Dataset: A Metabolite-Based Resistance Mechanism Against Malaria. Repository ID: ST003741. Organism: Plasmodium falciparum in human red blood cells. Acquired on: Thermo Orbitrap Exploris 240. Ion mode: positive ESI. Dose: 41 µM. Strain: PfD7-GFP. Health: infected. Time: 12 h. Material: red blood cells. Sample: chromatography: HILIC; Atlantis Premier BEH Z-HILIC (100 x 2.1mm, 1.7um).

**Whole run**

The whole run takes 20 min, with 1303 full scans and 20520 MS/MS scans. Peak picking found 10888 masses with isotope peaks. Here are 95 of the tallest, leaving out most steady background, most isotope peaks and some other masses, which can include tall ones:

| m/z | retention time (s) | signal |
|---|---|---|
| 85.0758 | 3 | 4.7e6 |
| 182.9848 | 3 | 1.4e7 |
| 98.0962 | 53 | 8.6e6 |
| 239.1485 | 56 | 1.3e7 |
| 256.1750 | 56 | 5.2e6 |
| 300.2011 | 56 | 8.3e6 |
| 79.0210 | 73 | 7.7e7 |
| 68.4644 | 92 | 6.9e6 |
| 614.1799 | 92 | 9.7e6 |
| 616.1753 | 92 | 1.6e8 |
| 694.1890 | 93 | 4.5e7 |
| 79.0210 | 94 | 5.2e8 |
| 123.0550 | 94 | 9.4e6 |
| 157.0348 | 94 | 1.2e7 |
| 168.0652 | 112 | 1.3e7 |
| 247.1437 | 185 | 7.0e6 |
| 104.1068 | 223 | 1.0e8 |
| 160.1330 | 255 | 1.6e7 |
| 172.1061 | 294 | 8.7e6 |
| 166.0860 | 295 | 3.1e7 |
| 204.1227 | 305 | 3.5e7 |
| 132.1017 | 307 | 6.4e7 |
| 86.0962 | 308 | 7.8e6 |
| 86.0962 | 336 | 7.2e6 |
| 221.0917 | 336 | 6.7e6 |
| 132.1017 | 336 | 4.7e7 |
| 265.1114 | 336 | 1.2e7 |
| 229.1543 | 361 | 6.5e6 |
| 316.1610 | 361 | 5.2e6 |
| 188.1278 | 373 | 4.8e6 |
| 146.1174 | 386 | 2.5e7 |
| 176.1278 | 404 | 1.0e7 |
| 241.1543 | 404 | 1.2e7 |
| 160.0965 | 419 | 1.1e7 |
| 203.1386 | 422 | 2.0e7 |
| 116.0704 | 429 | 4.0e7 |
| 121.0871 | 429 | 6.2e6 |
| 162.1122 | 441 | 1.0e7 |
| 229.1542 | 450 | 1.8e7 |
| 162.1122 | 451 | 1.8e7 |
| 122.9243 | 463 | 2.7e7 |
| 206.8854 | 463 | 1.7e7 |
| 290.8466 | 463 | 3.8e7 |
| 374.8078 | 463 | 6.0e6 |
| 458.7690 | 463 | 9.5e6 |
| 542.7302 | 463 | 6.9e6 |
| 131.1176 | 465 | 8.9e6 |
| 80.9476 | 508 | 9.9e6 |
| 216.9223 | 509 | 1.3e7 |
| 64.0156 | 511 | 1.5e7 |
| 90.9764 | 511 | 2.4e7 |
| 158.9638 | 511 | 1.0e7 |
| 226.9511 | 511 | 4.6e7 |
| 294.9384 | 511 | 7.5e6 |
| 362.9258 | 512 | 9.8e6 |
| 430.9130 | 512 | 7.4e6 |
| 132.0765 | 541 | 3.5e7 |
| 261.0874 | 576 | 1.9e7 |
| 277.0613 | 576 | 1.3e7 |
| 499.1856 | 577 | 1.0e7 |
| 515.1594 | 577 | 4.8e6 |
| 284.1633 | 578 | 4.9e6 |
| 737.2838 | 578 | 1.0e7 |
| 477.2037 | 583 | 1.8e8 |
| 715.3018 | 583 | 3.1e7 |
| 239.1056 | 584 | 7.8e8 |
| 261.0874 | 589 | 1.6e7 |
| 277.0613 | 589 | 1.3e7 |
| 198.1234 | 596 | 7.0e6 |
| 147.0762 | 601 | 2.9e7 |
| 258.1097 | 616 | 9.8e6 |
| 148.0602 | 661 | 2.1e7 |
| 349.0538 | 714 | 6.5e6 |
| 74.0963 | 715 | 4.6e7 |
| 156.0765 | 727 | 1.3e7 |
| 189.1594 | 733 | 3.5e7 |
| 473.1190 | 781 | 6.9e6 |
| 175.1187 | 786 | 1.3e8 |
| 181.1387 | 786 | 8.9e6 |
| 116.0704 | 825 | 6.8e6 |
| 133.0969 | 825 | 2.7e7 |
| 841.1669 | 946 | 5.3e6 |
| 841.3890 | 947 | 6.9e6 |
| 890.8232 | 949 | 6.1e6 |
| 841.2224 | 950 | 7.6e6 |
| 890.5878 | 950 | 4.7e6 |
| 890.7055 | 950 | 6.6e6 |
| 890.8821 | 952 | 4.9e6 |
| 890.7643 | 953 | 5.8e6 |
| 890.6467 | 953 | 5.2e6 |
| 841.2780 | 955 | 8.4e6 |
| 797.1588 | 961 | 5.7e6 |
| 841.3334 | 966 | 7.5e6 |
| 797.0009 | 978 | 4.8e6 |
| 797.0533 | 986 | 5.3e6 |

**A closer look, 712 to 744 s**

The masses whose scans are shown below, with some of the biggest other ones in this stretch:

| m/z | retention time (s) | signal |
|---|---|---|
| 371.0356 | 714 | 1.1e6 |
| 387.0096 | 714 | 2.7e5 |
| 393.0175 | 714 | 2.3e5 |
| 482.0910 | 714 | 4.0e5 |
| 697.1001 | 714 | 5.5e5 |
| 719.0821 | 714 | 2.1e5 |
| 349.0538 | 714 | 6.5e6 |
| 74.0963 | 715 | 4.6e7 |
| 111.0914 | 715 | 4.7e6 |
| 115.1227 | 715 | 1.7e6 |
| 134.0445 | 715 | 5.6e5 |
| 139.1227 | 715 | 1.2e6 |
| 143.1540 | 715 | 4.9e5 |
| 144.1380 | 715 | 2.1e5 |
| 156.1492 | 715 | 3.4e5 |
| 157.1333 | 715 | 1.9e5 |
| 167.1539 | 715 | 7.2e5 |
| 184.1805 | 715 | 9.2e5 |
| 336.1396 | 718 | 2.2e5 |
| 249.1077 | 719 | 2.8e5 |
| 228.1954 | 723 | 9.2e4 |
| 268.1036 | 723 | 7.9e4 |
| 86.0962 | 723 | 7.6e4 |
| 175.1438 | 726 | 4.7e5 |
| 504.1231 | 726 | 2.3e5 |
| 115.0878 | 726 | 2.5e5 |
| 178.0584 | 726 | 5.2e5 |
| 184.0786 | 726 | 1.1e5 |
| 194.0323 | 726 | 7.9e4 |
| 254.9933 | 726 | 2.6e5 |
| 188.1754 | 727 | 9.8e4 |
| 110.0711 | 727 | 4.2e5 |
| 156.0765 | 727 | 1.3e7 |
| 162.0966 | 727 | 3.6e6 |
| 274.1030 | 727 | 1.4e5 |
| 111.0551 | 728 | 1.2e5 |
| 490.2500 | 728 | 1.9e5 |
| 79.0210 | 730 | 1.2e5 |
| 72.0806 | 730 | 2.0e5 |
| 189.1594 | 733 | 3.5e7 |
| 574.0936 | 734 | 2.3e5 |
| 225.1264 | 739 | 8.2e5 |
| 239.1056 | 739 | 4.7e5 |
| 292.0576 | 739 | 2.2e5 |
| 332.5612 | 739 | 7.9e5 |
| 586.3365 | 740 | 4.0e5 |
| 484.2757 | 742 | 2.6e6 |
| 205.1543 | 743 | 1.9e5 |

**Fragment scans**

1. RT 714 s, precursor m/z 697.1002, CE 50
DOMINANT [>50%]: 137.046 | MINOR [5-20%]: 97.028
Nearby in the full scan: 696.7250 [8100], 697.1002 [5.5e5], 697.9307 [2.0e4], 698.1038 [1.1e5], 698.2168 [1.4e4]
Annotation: Composition C20H27N8O16P2+; not identified further. (p = 0.99).
Peaks:
- 97.028 = C5H5O2+
- 137.046 = C5H5N4O+

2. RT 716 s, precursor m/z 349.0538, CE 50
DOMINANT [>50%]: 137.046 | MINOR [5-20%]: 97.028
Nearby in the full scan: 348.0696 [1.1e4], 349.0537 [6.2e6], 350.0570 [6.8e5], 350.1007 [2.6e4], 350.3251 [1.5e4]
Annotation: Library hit: Inosine-5'-monophosphate; C10H13N4O8P; [M+H]+; O=P(O)(O)OCC1OC(n2cnc3c(O)ncnc32)C(O)C1O. Isomers are not excluded.
Peaks:
- 97.028 = C5H5O2+
- 137.046 = C5H5N4O+

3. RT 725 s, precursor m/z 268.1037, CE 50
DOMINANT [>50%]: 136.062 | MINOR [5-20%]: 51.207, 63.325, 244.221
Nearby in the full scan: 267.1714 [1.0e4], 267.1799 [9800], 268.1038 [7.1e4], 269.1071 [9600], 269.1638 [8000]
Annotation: Composition C10H14N5O4+; not identified further. A better scan would help confirm this. (p = 0.97).
Possible structures for C10H13N5O4 [M+H]+ (probability):
- 2-(hydroxymethyl)-5-(2-imino-1H-purin-9-yl)oxolane-3,4-diol, N=c1nc2c(c[nH]1)ncn2C1OC(CO)C(O)C1O 14%
- Adenosine, Nc1ncnc2c1ncn2C1OC(CO)C(O)C1O 5%
- 2-(6-aminopurin-9-yl)oxane-3,4,5-triol, Nc1ncnc2c1ncn2C1OCC(O)C(O)C1O 4%
- none of these 77%
Peaks:
- 136.062 = C5H6N5+

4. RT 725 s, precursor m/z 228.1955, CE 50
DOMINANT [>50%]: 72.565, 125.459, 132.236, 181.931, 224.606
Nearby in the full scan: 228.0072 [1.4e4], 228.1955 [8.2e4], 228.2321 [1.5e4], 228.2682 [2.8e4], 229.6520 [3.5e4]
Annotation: Ion formula probably C13H26NO2+. A better scan would help confirm this. Some main peaks are unassigned, so the spectrum may be mixed.

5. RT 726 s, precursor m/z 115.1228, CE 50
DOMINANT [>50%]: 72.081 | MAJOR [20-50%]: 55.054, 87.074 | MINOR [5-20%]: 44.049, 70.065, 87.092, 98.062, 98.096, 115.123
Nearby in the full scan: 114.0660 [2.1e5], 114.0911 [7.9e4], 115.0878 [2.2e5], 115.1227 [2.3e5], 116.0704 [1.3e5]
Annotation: C6H15N2+; most likely C6H14N2 as [M+H]+. No structure assigned. (p = 0.73) The spectrum may be mixed.
Possible structures for C6H14N2 [M+H]+ (probability):
- 2,4,5-trimethylimidazolidine, CC1NC(C)C(C)N1 5%
- 2-methyl-1,3-diazepane, CC1NCCCCN1 4%
- N'-ethenylbutane-1,4-diamine, C=CNCCCCN 4%
- 2-(aziridin-1-yl)-2-methylpropan-1-amine, CC(C)(CN)N1CC1 3%
- none of these 84%
Peaks:
- 44.049 = C2H6N+
- 55.054 = C4H7+
- 70.065 = C4H8N+
- 72.081 = C4H10N+
- 87.092 = C4H11N2+
- 98.096 = C6H12N+
- 115.123 = precursor

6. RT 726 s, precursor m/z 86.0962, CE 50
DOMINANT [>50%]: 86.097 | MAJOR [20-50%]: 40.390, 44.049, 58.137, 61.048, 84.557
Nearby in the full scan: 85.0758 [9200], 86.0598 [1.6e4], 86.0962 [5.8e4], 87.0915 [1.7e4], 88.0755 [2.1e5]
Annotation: Composition C5H12N+; not identified further. Possibly formed in the source.

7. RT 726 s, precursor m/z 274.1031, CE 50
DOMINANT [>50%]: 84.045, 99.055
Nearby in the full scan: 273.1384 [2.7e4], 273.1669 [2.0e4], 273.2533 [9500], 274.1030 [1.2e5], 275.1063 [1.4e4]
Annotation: C10H16N3O6+; most likely C10H15N3O6 as [M+H]+. No structure assigned. (p = 0.72). Class: Carboxylic acids and derivatives.
Peaks:
- 84.045 = C4H6NO+
- 99.055 = C4H7N2O+

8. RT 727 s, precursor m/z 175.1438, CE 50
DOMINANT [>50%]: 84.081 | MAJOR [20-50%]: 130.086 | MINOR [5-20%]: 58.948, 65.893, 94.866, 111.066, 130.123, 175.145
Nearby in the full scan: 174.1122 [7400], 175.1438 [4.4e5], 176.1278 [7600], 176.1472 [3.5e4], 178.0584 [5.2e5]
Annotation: Likely N6,N6-Dimethyllysine, CN(C)CCCCC(N)C(=O)O (C8H18N2O2, [M+H]+). (p = 0.77).
Possible structures for C8H18N2O2 [M+H]+ (probability):
- N6,N6-Dimethyllysine, CN(C)CCCCC(N)C(=O)O 77%
- none of these 23%
Peaks:
- 84.081 = C5H10N+
- 130.086 = C6H12NO2+
- 130.123 = C7H16NO+
- 175.145 = precursor

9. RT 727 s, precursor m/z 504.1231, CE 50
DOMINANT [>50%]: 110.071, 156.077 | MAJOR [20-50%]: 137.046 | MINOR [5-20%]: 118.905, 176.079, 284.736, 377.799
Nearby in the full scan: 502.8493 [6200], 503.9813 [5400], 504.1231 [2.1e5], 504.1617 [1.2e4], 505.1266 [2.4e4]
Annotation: By mass alone: 156.077 C6H10N3O2+, 137.046 C5H5N4O+, 110.071 C5H8N3+. Possible markers: 110.071 (histidine immonium). No formula scored well. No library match.

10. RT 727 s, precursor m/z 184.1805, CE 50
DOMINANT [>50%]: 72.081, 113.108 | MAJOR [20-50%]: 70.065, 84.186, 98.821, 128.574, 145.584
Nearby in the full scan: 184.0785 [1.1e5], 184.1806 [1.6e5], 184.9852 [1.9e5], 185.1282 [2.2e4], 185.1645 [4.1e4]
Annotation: Composition C10H22N3+; not identified further. (p = 1.00).
Peaks:
- 70.065 = C4H8N+
- 72.081 = C4H10N+
- 113.108 = C6H13N2+

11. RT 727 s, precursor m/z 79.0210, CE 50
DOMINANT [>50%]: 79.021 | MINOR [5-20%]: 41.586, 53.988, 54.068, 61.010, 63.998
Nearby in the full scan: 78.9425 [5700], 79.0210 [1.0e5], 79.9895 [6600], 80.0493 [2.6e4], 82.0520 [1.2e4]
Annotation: Tentatively Dimethyl sulfoxide, C[S+](C)[O-] or a related isomer (C2H6OS, [M+H]+). (p = 0.59).
Possible structures for C2H6OS [M+H]+ (probability):
- Dimethyl sulfoxide, C[S+](C)[O-] 43%
- 2-Mercaptoethanol, OCCS 10%
- none of these 47%
Peaks:
- 61.010 = C2H5S+
- 79.021 = precursor

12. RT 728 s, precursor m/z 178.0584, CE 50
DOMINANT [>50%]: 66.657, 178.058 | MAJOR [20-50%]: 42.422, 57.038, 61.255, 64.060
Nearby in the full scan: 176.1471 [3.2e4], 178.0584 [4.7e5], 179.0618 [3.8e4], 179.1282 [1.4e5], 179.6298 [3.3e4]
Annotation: Composition C6H9N3NaO2+; not identified further. Another ion of the same compound would help confirm this. Some main peaks are unassigned, so the spectrum may be mixed.

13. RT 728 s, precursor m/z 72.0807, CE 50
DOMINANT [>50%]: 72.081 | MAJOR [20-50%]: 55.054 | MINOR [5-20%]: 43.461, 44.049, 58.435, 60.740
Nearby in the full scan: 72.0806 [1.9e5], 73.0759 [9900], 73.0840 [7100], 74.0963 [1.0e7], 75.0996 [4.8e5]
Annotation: C4H10N+; most likely C4H9N as [M+H]+. No structure assigned. (p = 0.88).
Possible structures (probability):
- Pyrrolidine, C1CCNC1 as [M+H]+ 22%
- 1-aminobutan-2-ol, CCC(O)CN as [M+H-H2O]+ 3%
- none of these 75%
Peaks:
- 44.049 = C2H6N+
- 55.054 = C4H7+
- 72.081 = precursor

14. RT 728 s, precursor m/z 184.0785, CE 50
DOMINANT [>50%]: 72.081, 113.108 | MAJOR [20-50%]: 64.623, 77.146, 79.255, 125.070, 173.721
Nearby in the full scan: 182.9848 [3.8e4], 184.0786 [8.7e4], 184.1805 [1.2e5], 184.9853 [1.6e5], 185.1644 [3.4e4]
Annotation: Ion formula probably C9H14NOS+. Some main peaks are unassigned, so the spectrum may be mixed. The spectrum may be mixed.

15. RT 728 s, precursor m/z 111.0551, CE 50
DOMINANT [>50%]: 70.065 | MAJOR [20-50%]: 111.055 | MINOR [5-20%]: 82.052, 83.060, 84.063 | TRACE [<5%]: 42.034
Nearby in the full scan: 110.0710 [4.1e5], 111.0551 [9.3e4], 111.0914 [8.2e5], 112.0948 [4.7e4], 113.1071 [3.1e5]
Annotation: C5H7N2O+; most likely C5H6N2O as [M+H]+. No structure assigned. The spectrum may be mixed.

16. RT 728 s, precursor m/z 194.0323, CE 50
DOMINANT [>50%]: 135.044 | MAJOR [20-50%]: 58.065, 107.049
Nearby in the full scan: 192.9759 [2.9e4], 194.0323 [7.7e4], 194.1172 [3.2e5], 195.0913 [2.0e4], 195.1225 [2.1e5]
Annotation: Comes out with scan 12, and together they fit one molecule, C6H9N3O2, as [M+Na]+ there and [M+K]+ here. So this ion is probably C6H9KN3O2+.

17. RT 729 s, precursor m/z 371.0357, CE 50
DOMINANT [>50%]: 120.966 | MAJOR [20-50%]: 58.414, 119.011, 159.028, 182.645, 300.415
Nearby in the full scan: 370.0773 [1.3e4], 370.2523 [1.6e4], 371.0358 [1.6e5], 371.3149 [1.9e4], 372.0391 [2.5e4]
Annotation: This mass peaks at the same time as that of scan 2, and together they fit one molecule, C10H13N4O8P, as [M+H]+ there and [M+Na]+ here. Likely Inosine-5'-monophosphate, O=c1nc[nH]c2c1ncn2C1OC(COP(=O)(O)O)C(O)C1O (C10H13N4O8P, [M+Na]+). Some main peaks are unassigned, so the spectrum may be mixed.

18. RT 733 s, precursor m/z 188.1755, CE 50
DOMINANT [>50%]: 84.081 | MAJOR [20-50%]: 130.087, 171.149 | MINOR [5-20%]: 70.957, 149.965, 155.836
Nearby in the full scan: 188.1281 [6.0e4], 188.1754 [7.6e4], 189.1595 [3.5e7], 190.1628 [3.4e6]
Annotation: Composition C9H22N3O+; not identified further. (p = 0.97).
Peaks:
- 84.081 = C5H10N+
- 171.149 = C9H19N2O+

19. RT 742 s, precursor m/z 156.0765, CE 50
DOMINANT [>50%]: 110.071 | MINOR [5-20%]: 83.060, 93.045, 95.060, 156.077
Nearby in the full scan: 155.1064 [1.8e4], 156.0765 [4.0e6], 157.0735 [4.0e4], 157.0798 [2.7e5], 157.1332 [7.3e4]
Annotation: This mass peaks at the same time as that of scan 12, and the two masses fit one molecule, C6H9N3O2, as [M+Na]+ there and [M+H]+ here. C6H9N3O2, seen as [M+H]+. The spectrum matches histidine, C(=O)(O)C(N)Cc1cnc[nH]1 (MSI level 2).
Peaks:
- 83.060 = C4H7N2+
- 93.045 = C5H5N2+
- 95.060 = C5H7N2+
- 110.071 = C5H8N3+ histidine immonium
- 156.077 = precursor

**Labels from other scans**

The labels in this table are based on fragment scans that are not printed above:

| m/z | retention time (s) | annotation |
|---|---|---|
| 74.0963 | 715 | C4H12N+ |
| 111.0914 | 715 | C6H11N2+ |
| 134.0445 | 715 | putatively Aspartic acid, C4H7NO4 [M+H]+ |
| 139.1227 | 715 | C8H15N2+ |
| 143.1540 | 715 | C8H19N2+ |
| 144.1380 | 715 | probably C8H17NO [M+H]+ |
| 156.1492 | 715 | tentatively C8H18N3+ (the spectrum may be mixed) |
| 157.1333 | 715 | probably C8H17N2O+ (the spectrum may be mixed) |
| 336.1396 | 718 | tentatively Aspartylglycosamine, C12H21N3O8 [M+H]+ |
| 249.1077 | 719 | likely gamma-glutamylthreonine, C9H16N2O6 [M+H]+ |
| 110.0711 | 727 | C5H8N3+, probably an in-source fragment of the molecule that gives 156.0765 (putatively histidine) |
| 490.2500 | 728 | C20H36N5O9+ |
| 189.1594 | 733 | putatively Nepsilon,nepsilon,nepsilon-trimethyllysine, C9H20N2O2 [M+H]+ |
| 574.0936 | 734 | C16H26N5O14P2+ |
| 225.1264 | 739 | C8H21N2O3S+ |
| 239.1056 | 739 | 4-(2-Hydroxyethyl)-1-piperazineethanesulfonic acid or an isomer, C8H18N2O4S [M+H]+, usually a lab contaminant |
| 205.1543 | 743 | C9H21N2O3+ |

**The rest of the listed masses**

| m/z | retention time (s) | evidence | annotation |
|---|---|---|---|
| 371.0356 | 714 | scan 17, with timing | probably [M+Na]+ of the molecule that gives 349.0538 (putatively Inosine-5'-monophosphate) |
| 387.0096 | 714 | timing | probably [M+K]+ of the molecule that gives 349.0538 (putatively Inosine-5'-monophosphate) |
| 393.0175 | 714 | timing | probably [M+2Na-H]+ of the molecule that gives 349.0538 (putatively Inosine-5'-monophosphate) |
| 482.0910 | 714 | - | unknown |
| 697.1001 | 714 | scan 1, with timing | probably [2M+H]+ of the molecule that gives 349.0538 (putatively Inosine-5'-monophosphate) |
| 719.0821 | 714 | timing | probably [2M+Na]+ of the molecule that gives 349.0538 (putatively Inosine-5'-monophosphate) |
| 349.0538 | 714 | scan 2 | putatively Inosine-5'-monophosphate, C10H13N4O8P [M+H]+ |
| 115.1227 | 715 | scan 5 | probably C6H14N2 [M+H]+ (the spectrum may be mixed) |
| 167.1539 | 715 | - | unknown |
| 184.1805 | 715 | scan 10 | C10H22N3+ |
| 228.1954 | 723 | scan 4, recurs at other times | tentatively C13H26NO2+ (the spectrum may be mixed) (perhaps background, or a peak's tail) |
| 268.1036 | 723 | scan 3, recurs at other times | probably C10H14N5O4+ (perhaps background, or a peak's tail) |
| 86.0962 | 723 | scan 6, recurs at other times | probably C5H12N+ (perhaps background, or a peak's tail) |
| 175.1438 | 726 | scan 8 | likely N6,N6-Dimethyllysine, C8H18N2O2 [M+H]+ |
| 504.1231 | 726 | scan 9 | unknown |
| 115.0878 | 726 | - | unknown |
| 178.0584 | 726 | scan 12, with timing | probably [M+Na]+ of the molecule that gives 156.0765 (putatively histidine) |
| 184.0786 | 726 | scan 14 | tentatively C9H14NOS+ (the spectrum may be mixed) |
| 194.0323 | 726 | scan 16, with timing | probably [M+K]+ of the molecule that gives 156.0765 (putatively histidine) |
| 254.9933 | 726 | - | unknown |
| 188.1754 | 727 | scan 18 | C9H22N3O+ |
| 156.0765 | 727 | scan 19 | putatively histidine, C6H9N3O2 [M+H]+ |
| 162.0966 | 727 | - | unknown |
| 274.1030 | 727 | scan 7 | probably C10H15N3O6 [M+H]+ |
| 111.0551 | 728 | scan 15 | probably C5H6N2O [M+H]+ (the spectrum may be mixed) |
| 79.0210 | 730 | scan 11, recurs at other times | tentatively Dimethyl sulfoxide or an isomer, C2H6OS [M+H]+, usually a lab contaminant (perhaps background, or a peak's tail) |
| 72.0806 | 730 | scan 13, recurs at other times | probably C4H9N [M+H]+ (perhaps background, or a peak's tail) |
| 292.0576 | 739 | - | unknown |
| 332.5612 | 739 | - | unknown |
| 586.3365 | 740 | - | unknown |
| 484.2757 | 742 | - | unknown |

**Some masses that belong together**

- At 714 s, 6 masses probably come from one molecule, putatively Inosine-5'-monophosphate (C10H13N4O8P): 349.0538 [M+H]+, 371.0356 [M+Na]+, 387.0096 [M+K]+, 393.0175 [M+2Na-H]+, 697.1001 [2M+H]+ and 719.0821 [2M+Na]+.
- At 727 s, 4 masses probably come from one molecule, putatively histidine (C6H9N3O2): 156.0765 [M+H]+, 178.0584 [M+Na]+, 194.0323 [M+K]+ and 110.0711 fragment.